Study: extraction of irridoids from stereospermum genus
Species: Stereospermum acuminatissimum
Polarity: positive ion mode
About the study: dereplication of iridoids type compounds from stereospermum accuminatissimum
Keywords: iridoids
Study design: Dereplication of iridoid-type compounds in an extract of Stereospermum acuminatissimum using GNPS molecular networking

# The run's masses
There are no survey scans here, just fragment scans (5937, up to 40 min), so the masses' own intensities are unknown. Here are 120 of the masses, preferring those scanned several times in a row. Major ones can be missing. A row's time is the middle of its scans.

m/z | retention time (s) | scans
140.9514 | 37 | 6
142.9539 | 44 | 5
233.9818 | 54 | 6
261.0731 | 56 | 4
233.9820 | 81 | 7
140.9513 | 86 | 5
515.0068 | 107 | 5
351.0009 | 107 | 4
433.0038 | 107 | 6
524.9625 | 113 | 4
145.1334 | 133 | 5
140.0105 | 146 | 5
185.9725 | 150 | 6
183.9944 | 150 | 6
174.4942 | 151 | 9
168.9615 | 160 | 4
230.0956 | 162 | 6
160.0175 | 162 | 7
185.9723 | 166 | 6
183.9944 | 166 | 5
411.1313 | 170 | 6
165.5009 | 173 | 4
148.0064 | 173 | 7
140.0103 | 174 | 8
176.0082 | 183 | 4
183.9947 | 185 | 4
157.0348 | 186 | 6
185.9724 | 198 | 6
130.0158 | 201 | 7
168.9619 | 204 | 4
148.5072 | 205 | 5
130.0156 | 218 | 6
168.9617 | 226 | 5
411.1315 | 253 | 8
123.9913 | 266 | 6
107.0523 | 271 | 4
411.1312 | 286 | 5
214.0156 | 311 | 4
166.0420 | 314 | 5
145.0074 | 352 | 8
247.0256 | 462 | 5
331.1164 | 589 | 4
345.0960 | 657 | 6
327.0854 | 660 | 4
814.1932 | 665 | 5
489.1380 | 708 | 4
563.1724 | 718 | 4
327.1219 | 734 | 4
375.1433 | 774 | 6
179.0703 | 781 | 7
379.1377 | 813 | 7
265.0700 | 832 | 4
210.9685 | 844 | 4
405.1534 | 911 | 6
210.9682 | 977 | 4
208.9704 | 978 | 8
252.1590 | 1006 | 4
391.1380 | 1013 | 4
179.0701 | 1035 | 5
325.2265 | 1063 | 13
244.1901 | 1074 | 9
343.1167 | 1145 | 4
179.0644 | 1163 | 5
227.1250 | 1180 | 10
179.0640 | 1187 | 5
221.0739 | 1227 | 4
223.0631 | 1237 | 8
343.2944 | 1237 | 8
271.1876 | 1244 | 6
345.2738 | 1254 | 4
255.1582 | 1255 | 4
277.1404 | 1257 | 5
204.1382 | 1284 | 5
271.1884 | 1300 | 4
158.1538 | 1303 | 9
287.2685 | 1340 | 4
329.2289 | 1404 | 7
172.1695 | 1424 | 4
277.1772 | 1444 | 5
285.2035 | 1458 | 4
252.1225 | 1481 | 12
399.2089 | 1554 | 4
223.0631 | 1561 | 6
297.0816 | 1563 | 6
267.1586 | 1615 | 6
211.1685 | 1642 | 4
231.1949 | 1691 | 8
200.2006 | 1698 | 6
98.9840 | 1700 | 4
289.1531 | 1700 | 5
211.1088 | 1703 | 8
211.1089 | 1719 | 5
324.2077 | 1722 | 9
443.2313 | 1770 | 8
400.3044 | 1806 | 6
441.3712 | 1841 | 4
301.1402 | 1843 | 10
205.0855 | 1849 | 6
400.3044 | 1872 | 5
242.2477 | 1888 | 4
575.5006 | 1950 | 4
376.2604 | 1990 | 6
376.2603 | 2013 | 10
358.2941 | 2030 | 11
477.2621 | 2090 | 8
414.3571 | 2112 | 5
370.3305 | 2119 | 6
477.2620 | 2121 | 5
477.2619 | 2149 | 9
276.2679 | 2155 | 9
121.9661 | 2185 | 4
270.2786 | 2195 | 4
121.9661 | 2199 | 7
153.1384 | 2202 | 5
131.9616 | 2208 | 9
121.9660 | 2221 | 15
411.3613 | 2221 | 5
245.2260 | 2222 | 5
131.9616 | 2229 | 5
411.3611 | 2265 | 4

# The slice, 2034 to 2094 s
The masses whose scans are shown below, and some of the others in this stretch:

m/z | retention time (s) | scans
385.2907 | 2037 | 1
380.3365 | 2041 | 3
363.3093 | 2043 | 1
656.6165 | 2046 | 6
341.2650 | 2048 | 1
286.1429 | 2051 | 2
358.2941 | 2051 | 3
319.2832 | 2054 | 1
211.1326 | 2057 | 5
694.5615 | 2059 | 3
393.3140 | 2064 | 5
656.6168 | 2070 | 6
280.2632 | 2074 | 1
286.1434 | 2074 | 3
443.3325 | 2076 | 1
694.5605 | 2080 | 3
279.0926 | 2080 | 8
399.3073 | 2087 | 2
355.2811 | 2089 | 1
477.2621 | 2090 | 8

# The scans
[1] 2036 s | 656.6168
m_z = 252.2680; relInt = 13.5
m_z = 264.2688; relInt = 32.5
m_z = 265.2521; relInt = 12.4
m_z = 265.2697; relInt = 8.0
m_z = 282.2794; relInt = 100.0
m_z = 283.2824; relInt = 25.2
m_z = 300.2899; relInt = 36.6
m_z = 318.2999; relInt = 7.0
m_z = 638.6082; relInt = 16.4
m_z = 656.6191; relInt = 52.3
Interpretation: C40H82NO5+; most likely C40H81NO5 as [M+H]+. No structure assigned.
Peaks:
656.6191 precursor
638.6082 C40H80NO4+ (H2O lost)
318.2999 C18H40NO3+
300.2899 C18H38NO2+
282.2794 C18H36NO+
265.2521 C18H33O+
264.2688 C18H34N+
252.2680 C17H34N+

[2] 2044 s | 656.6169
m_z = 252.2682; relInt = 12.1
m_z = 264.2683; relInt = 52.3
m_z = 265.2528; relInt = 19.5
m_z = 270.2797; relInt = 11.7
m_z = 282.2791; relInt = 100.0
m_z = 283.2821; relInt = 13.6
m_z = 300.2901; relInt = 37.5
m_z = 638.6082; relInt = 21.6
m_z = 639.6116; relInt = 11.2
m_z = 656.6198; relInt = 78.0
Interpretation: C40H82NO5+; most likely C40H81NO5 as [M+H]+. No structure assigned.
Peaks:
656.6198 precursor
638.6082 C40H80NO4+ (H2O lost)
300.2901 C18H38NO2+
282.2791 C18H36NO+
270.2797 C17H36NO+
265.2528 C18H33O+
264.2683 C18H34N+
252.2682 C17H34N+

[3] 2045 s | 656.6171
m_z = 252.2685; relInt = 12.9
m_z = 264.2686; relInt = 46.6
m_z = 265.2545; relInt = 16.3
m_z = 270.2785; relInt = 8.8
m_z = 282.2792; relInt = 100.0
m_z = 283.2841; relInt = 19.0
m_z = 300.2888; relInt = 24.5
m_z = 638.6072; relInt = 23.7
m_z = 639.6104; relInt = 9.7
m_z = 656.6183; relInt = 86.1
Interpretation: C40H82NO5+; most likely C40H81NO5 as [M+H]+. No structure assigned.
Peaks:
656.6183 precursor
638.6072 C40H80NO4+ (H2O lost)
300.2888 C18H38NO2+
282.2792 C18H36NO+
270.2785 C17H36NO+
264.2686 C18H34N+
252.2685 C17H34N+

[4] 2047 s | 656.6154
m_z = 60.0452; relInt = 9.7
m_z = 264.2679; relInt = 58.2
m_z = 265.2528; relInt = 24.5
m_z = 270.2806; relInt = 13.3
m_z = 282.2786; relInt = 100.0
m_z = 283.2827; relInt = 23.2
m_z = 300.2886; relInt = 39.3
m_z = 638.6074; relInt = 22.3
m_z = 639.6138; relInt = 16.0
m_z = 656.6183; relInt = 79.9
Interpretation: C40H82NO5+; most likely C40H81NO5 as [M+H]+. No structure assigned.
Peaks:
656.6183 precursor
638.6074 C40H80NO4+ (H2O lost)
282.2786 C18H36NO+
265.2528 C18H33O+
264.2679 C18H34N+
60.0452 C2H6NO+

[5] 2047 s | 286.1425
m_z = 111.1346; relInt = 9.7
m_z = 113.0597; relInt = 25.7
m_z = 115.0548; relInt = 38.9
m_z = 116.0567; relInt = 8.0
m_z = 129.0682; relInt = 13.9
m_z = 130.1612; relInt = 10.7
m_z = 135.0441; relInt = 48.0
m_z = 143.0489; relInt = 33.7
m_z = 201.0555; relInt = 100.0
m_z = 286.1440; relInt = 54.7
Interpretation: Composition C17H20NO3+; not identified further. Class: Benzodioxoles.
Peaks:
286.1440 precursor
201.0555 C12H9O3+ (C5H11N lost)
143.0489 C10H7O+
135.0441 C8H7O2+
115.0548 C9H7+
113.0597 C6H9O2+

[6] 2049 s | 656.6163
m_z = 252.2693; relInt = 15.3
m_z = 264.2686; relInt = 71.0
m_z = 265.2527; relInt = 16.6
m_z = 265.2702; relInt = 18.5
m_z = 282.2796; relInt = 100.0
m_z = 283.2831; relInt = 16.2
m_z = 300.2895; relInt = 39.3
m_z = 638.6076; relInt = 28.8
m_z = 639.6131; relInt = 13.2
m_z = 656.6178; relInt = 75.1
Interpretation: C40H82NO5+; most likely C40H81NO5 as [M+H]+. No structure assigned. Class: Sphingolipids.
Peaks:
656.6178 precursor
638.6076 C40H80NO4+ (H2O lost)
300.2895 C18H38NO2+
282.2796 C18H36NO+
265.2527 C18H33O+
264.2686 C18H34N+
252.2693 C17H34N+

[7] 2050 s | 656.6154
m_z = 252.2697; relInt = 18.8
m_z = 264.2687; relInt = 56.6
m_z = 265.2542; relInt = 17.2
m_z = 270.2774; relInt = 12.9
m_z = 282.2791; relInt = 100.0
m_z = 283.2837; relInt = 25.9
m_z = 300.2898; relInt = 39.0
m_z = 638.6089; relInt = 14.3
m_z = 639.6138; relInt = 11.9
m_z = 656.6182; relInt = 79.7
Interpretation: C40H82NO5+; most likely C40H81NO5 as [M+H]+. No structure assigned.
Peaks:
656.6182 precursor
638.6089 C40H80NO4+ (H2O lost)
300.2898 C18H38NO2+
282.2791 C18H36NO+
264.2687 C18H34N+

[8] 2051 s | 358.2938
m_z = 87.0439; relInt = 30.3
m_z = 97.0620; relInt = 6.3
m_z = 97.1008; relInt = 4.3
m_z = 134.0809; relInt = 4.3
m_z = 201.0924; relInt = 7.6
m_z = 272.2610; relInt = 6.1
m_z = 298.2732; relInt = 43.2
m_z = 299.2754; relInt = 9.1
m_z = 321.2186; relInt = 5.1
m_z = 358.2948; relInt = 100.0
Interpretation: Composition C20H40NO4+; not identified further.
Peaks:
358.2948 precursor
298.2732 C18H36NO2+ (C2H4O2 lost)
134.0809 C5H12NO3+
97.1008 C7H13+
87.0439 C4H7O2+

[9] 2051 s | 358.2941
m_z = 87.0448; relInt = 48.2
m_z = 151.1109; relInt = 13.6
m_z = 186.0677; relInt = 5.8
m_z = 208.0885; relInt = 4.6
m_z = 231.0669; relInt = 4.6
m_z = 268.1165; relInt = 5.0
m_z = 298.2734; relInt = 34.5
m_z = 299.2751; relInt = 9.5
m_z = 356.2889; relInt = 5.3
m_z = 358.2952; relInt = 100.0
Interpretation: Composition C20H40NO4+; not identified further.
Peaks:
298.2734 C18H36NO2+ (C2H4O2 lost)
151.1109 C10H15O+
87.0448 C4H7O2+

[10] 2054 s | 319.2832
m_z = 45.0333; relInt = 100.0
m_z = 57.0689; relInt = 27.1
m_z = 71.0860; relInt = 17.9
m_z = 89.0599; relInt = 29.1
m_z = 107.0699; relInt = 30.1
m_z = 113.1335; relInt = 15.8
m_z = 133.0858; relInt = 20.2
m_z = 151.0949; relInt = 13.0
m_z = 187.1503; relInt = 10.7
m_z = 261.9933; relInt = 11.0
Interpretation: Tentatively Triethylene Glycol Monododecyl Ether, CCCCCCCCCCCCOCCOCCOCCO or a related isomer (C18H38O4, [M+H]+). Class: Organooxygen compounds.
Chance of each structure for C18H38O4 [M+H]+:
0.19 Triethylene Glycol Monododecyl Ether, CCCCCCCCCCCCOCCOCCOCCO
0.81 none of these
Peaks:
107.0699 C4H11O3+
71.0860 C5H11+
57.0689 C4H9+
45.0333 C2H5O+

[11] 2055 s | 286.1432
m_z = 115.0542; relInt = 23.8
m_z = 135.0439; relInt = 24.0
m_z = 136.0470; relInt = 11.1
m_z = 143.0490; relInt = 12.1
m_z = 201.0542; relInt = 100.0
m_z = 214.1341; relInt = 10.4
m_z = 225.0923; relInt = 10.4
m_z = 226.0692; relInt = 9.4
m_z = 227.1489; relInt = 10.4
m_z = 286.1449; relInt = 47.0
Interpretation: Composition C17H20NO3+; not identified further. Class: Benzodioxoles.
Peaks:
286.1449 precursor
201.0542 C12H9O3+ (C5H11N lost)
143.0490 C10H7O+
135.0439 C8H7O2+
115.0542 C9H7+

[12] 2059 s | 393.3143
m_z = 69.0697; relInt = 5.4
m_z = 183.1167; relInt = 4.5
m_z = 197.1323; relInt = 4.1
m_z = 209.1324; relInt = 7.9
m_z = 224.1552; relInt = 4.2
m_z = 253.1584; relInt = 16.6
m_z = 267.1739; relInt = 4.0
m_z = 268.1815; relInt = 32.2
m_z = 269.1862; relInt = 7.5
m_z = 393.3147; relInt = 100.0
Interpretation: Tentative composition C28H41O+. This scan alone may not settle the call.
Chance of each structure for C28H40O [M+H]+:
0.29 Ergosta-4,6,8(14),22-tetraen-3-one, CC(C)C(C)C=CC(C)C1CCC2=C3C=CC4=CC(=O)CCC4(C)C3CCC21C
0.71 none of these
Peaks:
393.3147 precursor
268.1815 C19H24O+•
267.1739 C19H23O+
253.1584 C18H21O+
224.1552 C17H20+•
209.1324 C16H17+
197.1323 C15H17+
183.1167 C14H15+
69.0697 C5H9+

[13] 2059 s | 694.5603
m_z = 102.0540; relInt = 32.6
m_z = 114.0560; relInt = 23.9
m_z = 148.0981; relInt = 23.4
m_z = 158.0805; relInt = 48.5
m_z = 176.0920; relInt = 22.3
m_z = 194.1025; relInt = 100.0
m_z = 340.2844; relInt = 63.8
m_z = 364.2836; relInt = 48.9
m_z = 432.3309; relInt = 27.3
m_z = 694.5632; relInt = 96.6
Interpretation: Unassigned.

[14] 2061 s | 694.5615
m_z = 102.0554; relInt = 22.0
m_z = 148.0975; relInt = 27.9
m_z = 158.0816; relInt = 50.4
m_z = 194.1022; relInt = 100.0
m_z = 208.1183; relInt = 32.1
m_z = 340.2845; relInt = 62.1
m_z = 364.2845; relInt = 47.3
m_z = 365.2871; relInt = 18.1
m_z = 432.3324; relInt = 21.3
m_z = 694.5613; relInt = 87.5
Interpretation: Formula candidates: C41H76NO7+ 0.15. Fragments with one fitting formula: 158.0816 C7H12NO3+, 102.0554 C4H8NO2+.

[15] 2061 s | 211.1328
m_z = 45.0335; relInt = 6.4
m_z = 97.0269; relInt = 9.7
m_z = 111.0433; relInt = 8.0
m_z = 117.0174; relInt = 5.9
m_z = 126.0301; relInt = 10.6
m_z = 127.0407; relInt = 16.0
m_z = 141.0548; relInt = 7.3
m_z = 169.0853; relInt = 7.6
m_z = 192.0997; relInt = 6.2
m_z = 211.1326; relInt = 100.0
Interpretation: Fragments with one fitting formula: 141.0548 C7H9O3+, 45.0335 C2H5O+.

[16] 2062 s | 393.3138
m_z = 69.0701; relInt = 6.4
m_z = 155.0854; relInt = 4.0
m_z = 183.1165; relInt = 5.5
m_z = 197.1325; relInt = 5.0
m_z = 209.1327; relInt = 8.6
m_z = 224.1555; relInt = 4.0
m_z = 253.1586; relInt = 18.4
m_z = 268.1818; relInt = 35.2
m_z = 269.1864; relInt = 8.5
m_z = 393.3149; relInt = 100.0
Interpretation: Tentative composition C28H41O+. This scan alone may not settle the call.
Chance of each structure for C28H40O [M+H]+:
0.29 Ergosta-4,6,8(14),22-tetraen-3-one, CC(C)C(C)C=CC(C)C1CCC2=C3C=CC4=CC(=O)CCC4(C)C3CCC21C
0.71 none of these
Peaks:
393.3149 precursor
268.1818 C19H24O+•
253.1586 C18H21O+
224.1555 C17H20+•
209.1327 C16H17+
197.1325 C15H17+
183.1165 C14H15+
155.0854 C12H11+
69.0701 C5H9+

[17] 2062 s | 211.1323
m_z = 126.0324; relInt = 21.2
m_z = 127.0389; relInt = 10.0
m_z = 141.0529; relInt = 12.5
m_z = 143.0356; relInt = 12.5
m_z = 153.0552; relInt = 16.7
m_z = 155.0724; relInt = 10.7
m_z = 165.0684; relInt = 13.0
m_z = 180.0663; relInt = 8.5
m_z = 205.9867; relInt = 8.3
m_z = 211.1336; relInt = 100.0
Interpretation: Tentative composition C12H19O3+.

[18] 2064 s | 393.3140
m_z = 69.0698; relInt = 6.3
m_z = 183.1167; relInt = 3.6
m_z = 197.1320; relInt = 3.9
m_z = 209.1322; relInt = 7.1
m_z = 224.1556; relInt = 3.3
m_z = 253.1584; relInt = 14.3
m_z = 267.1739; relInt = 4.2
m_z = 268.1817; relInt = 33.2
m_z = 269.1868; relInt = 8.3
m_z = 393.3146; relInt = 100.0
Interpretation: Tentative composition C28H41O+. This scan alone may not settle the call.
Chance of each structure for C28H40O [M+H]+:
0.33 Ergosta-4,6,8(14),22-tetraen-3-one, CC(C)C(C)C=CC(C)C1CCC2=C3C=CC4=CC(=O)CCC4(C)C3CCC21C
0.67 none of these
Peaks:
393.3146 precursor
268.1817 C19H24O+•
267.1739 C19H23O+
253.1584 C18H21O+
209.1322 C16H17+
197.1320 C15H17+
183.1167 C14H15+
69.0698 C5H9+

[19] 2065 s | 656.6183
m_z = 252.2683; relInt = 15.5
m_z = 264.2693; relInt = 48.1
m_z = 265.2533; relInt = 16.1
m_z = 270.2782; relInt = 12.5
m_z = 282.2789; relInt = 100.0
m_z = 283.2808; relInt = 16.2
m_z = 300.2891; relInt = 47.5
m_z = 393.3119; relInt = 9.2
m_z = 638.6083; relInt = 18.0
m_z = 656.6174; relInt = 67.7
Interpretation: C40H82NO5+; most likely C40H81NO5 as [M+H]+. No structure assigned. Class: Sphingolipids.
Peaks:
656.6174 precursor
638.6083 C40H80NO4+ (H2O lost)
300.2891 C18H38NO2+
282.2789 C18H36NO+
270.2782 C17H36NO+
265.2533 C18H33O+
264.2693 C18H34N+
252.2683 C17H34N+

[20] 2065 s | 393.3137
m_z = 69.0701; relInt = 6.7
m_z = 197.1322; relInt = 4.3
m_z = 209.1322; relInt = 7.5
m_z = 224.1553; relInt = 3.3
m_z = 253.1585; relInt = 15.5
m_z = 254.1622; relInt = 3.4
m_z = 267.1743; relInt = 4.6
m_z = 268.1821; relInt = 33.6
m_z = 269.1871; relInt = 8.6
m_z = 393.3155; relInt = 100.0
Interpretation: Formula candidates: C28H41O+ 0.87. Under C28H41O+: fragments: 267.1743 C19H23O+, 253.1585 C18H21O+, 209.1322 C16H17+, 197.1322 C15H17+, 69.0701 C5H9+.

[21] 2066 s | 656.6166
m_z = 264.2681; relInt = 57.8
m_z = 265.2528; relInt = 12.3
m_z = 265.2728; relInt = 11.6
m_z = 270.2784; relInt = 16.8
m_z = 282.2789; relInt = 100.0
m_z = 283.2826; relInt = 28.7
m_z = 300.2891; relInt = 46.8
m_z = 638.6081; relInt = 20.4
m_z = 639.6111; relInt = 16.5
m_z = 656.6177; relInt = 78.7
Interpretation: C40H82NO5+; most likely C40H81NO5 as [M+H]+. No structure assigned. Class: Sphingolipids.
Peaks:
656.6177 precursor
638.6081 C40H80NO4+ (H2O lost)
300.2891 C18H38NO2+
282.2789 C18H36NO+
270.2784 C17H36NO+
265.2528 C18H33O+
264.2681 C18H34N+

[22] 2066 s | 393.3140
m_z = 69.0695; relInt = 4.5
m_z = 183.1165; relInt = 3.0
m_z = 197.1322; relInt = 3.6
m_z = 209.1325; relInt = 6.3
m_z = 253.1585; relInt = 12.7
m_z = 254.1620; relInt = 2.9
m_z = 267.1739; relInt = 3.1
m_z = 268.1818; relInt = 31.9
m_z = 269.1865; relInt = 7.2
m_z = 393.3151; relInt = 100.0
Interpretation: Formula candidates: C28H41O+ 0.87. Under C28H41O+: fragment formulas: 267.1739 C19H23O+, 253.1585 C18H21O+, 209.1325 C16H17+, 197.1322 C15H17+, 183.1165 C14H15+, 69.0695 C5H9+.

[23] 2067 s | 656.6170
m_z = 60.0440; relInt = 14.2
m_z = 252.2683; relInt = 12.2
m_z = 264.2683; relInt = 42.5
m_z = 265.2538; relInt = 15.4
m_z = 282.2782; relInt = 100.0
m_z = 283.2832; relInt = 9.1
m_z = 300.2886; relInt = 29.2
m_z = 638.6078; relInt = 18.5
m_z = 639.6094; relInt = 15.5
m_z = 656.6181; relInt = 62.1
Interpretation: C40H82NO5+; most likely C40H81NO5 as [M+H]+. No structure assigned. Class: Sphingolipids.
Peaks:
656.6181 precursor
638.6078 C40H80NO4+ (H2O lost)
282.2782 C18H36NO+
264.2683 C18H34N+
252.2683 C17H34N+
60.0440 C2H6NO+

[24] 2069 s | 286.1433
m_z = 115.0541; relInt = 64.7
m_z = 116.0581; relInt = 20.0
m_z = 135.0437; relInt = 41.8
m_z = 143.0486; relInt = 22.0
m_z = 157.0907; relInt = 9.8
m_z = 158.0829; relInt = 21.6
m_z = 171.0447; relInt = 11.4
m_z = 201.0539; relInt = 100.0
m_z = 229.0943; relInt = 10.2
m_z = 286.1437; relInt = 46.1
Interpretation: Level 3: C17H19NO3 | [M+H]+ | Piperine or isomer | O=C(C=CC=Cc1ccc2c(c1)OCO2)N1CCCCC1. Class: Alkaloids and derivatives.
Peaks:
286.1437 precursor
201.0539 C12H9O3+ (C5H11N lost)
171.0447 C11H7O2+
143.0486 C10H7O+
135.0437 C8H7O2+
115.0541 C9H7+

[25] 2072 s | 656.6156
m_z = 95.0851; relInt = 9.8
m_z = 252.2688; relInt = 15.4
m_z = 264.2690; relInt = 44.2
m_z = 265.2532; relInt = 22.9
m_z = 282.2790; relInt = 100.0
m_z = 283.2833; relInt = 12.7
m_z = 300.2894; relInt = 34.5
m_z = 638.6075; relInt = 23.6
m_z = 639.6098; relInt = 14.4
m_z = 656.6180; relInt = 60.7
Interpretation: C40H82NO5+; most likely C40H81NO5 as [M+H]+. No structure assigned.
Peaks:
656.6180 precursor
638.6075 C40H80NO4+ (H2O lost)
300.2894 C18H38NO2+
282.2790 C18H36NO+
265.2532 C18H33O+
264.2690 C18H34N+
252.2688 C17H34N+
95.0851 C7H11+

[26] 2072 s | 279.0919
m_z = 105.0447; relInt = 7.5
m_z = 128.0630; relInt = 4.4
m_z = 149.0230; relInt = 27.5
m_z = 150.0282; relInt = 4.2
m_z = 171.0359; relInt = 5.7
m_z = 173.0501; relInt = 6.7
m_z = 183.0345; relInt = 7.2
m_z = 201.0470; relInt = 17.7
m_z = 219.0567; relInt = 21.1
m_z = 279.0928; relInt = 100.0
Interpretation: Tentative composition C18H16OP+.

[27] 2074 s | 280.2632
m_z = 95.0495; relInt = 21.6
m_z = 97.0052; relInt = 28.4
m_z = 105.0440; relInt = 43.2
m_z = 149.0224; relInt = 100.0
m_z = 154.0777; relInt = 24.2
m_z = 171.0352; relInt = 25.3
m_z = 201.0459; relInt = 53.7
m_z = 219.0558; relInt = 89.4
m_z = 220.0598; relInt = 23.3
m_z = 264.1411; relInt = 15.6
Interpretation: Fragments with one fitting formula: 95.0495 C6H7O+.

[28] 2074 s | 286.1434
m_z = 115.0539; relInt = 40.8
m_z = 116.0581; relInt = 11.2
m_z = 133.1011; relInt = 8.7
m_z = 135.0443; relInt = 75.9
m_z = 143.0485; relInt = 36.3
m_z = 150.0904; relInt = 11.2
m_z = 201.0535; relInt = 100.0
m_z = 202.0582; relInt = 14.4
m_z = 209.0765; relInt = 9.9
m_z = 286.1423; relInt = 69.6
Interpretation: Composition C17H20NO3+; not identified further. Class: Benzodioxoles.
Peaks:
286.1423 precursor
150.0904 C9H12NO+
143.0485 C10H7O+
135.0443 C8H7O2+
133.1011 C10H13+
115.0539 C9H7+

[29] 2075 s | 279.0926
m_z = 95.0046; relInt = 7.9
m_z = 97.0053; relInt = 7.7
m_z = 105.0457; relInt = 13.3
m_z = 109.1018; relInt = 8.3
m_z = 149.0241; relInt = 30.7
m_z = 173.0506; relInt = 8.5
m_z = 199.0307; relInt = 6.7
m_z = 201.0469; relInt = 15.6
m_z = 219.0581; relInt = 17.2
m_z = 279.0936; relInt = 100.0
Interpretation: Tentative composition C18H16OP+.

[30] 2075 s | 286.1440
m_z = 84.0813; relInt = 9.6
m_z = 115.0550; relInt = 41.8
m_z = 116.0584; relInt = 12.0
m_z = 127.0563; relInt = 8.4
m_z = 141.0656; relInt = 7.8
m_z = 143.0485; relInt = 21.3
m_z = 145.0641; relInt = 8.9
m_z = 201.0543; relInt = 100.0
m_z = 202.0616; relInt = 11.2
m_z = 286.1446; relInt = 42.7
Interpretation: Composition C17H20NO3+; not identified further. Class: Benzodioxoles. This scan alone may not settle the call.
Peaks:
286.1446 precursor
202.0616 C12H10O3+•
201.0543 C12H9O3+ (C5H11N lost)
145.0641 C10H9O+
143.0485 C10H7O+
115.0550 C9H7+
84.0813 C5H10N+

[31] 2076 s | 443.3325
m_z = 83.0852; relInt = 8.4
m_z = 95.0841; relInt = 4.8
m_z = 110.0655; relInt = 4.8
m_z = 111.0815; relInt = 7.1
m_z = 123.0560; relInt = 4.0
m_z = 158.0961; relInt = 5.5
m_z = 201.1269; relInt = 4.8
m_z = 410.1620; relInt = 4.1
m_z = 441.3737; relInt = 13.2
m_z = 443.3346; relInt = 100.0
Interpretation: Fragments with one fitting formula: 158.0961 C11H12N+, 83.0852 C6H11+.

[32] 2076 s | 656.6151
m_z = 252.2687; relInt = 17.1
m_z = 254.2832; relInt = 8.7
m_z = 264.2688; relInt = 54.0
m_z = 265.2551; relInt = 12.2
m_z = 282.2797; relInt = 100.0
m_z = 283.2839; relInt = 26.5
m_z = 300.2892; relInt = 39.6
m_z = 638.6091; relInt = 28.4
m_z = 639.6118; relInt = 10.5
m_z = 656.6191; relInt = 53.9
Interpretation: C40H82NO5+; most likely C40H81NO5 as [M+H]+. No structure assigned.
Peaks:
656.6191 precursor
638.6091 C40H80NO4+ (H2O lost)
300.2892 C18H38NO2+
282.2797 C18H36NO+
264.2688 C18H34N+
252.2687 C17H34N+

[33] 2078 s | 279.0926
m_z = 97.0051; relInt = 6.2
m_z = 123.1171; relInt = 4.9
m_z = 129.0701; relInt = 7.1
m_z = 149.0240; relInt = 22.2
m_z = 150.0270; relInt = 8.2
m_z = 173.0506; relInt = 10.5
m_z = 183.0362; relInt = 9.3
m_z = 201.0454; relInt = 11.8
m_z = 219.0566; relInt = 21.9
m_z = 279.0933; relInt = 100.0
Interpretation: Tentative composition C18H16OP+.

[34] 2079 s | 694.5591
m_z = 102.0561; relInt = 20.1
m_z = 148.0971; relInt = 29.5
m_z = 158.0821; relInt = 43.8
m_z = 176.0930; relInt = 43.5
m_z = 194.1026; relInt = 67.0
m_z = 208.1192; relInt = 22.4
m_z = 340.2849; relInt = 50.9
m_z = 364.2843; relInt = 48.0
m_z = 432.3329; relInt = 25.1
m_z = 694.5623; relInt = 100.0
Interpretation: Fragments with one fitting formula: 148.0971 C6H14NO3+.

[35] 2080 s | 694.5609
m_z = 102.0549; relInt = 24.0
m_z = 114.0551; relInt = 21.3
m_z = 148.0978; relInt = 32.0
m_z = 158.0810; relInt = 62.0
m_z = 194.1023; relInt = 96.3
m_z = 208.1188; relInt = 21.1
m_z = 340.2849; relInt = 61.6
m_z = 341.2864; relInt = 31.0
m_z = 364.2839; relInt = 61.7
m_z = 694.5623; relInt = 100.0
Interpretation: Fragments with one fitting formula: 158.0810 C7H12NO3+, 114.0551 C5H8NO2+, 102.0549 C4H8NO2+.

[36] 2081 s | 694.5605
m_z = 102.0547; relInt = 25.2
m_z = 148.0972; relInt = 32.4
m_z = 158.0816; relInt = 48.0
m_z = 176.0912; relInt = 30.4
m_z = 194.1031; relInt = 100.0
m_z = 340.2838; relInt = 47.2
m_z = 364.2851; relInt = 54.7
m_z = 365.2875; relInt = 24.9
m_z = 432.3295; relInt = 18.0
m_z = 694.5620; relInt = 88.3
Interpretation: Fragments with one fitting formula: 158.0816 C7H12NO3+, 148.0972 C6H14NO3+, 102.0547 C4H8NO2+.

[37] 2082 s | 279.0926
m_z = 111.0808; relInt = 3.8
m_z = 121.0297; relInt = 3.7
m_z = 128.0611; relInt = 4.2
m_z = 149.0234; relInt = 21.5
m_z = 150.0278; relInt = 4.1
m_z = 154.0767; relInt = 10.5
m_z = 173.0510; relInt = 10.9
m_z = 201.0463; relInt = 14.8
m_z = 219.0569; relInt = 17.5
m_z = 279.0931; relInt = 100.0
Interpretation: Tentative composition C18H16OP+.

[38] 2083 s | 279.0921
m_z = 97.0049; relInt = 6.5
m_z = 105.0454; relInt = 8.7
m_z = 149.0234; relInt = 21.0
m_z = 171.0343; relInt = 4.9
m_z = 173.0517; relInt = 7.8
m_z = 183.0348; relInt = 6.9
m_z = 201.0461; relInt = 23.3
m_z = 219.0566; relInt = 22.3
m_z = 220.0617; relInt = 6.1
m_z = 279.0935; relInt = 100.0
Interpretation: Tentatively Triphenylphosphine oxide, O=P(c1ccccc1)(c1ccccc1)c1ccccc1 (C18H15OP, [M+H]+).

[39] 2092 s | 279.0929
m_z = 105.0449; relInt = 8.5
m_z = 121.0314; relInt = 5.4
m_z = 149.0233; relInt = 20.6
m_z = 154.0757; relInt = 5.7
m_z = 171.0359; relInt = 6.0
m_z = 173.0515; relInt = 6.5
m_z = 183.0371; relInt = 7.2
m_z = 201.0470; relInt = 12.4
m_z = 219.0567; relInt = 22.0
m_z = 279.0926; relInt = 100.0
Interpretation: Tentative composition C18H16OP+.

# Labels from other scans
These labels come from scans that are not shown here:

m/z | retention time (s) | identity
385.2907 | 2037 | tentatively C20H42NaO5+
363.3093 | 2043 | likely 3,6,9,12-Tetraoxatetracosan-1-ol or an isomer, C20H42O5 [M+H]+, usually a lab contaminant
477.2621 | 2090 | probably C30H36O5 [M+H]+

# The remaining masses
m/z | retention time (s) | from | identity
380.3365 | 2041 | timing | probably [M+NH4]+ of the molecule that gives 363.3093 (likely 3,6,9,12-Tetraoxatetracosan-1-ol or an isomer), usually a lab contaminant
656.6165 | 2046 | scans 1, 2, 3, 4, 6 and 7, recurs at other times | probably C40H81NO5 [M+H]+ (perhaps background, or a peak's tail)
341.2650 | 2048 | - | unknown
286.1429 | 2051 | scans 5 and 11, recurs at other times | C17H20NO3+ (perhaps background, or a peak's tail)
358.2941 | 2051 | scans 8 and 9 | C20H40NO4+
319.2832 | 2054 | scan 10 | tentatively Triethylene Glycol Monododecyl Ether or an isomer, C18H38O4 [M+H]+, usually a lab contaminant
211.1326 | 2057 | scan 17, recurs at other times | tentatively C12H19O3+ (perhaps background, or a peak's tail)
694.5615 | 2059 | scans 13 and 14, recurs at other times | unknown (perhaps background, or a peak's tail)
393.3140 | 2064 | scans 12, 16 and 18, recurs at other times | tentatively C28H41O+ (perhaps background, or a peak's tail)
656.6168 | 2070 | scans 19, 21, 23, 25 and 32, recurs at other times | probably C40H81NO5 [M+H]+ (perhaps background, or a peak's tail)
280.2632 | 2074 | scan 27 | unknown
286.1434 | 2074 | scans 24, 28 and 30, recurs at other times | tentatively Piperine or an isomer, C17H19NO3 [M+H]+ (perhaps background, or a peak's tail)
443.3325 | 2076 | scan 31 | unknown
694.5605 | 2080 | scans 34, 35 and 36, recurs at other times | unknown (perhaps background, or a peak's tail)
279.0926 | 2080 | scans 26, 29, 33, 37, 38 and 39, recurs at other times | tentatively Triphenylphosphine oxide, C18H15OP [M+H]+, usually a lab contaminant (perhaps background, or a peak's tail)
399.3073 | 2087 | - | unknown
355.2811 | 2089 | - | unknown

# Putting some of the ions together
- At 2043 s, 2 masses probably come from one molecule, likely 3,6,9,12-Tetraoxatetracosan-1-ol or an isomer (C20H42O5), usually a lab contaminant: 363.3093 [M+H]+ and 380.3365 [M+NH4]+.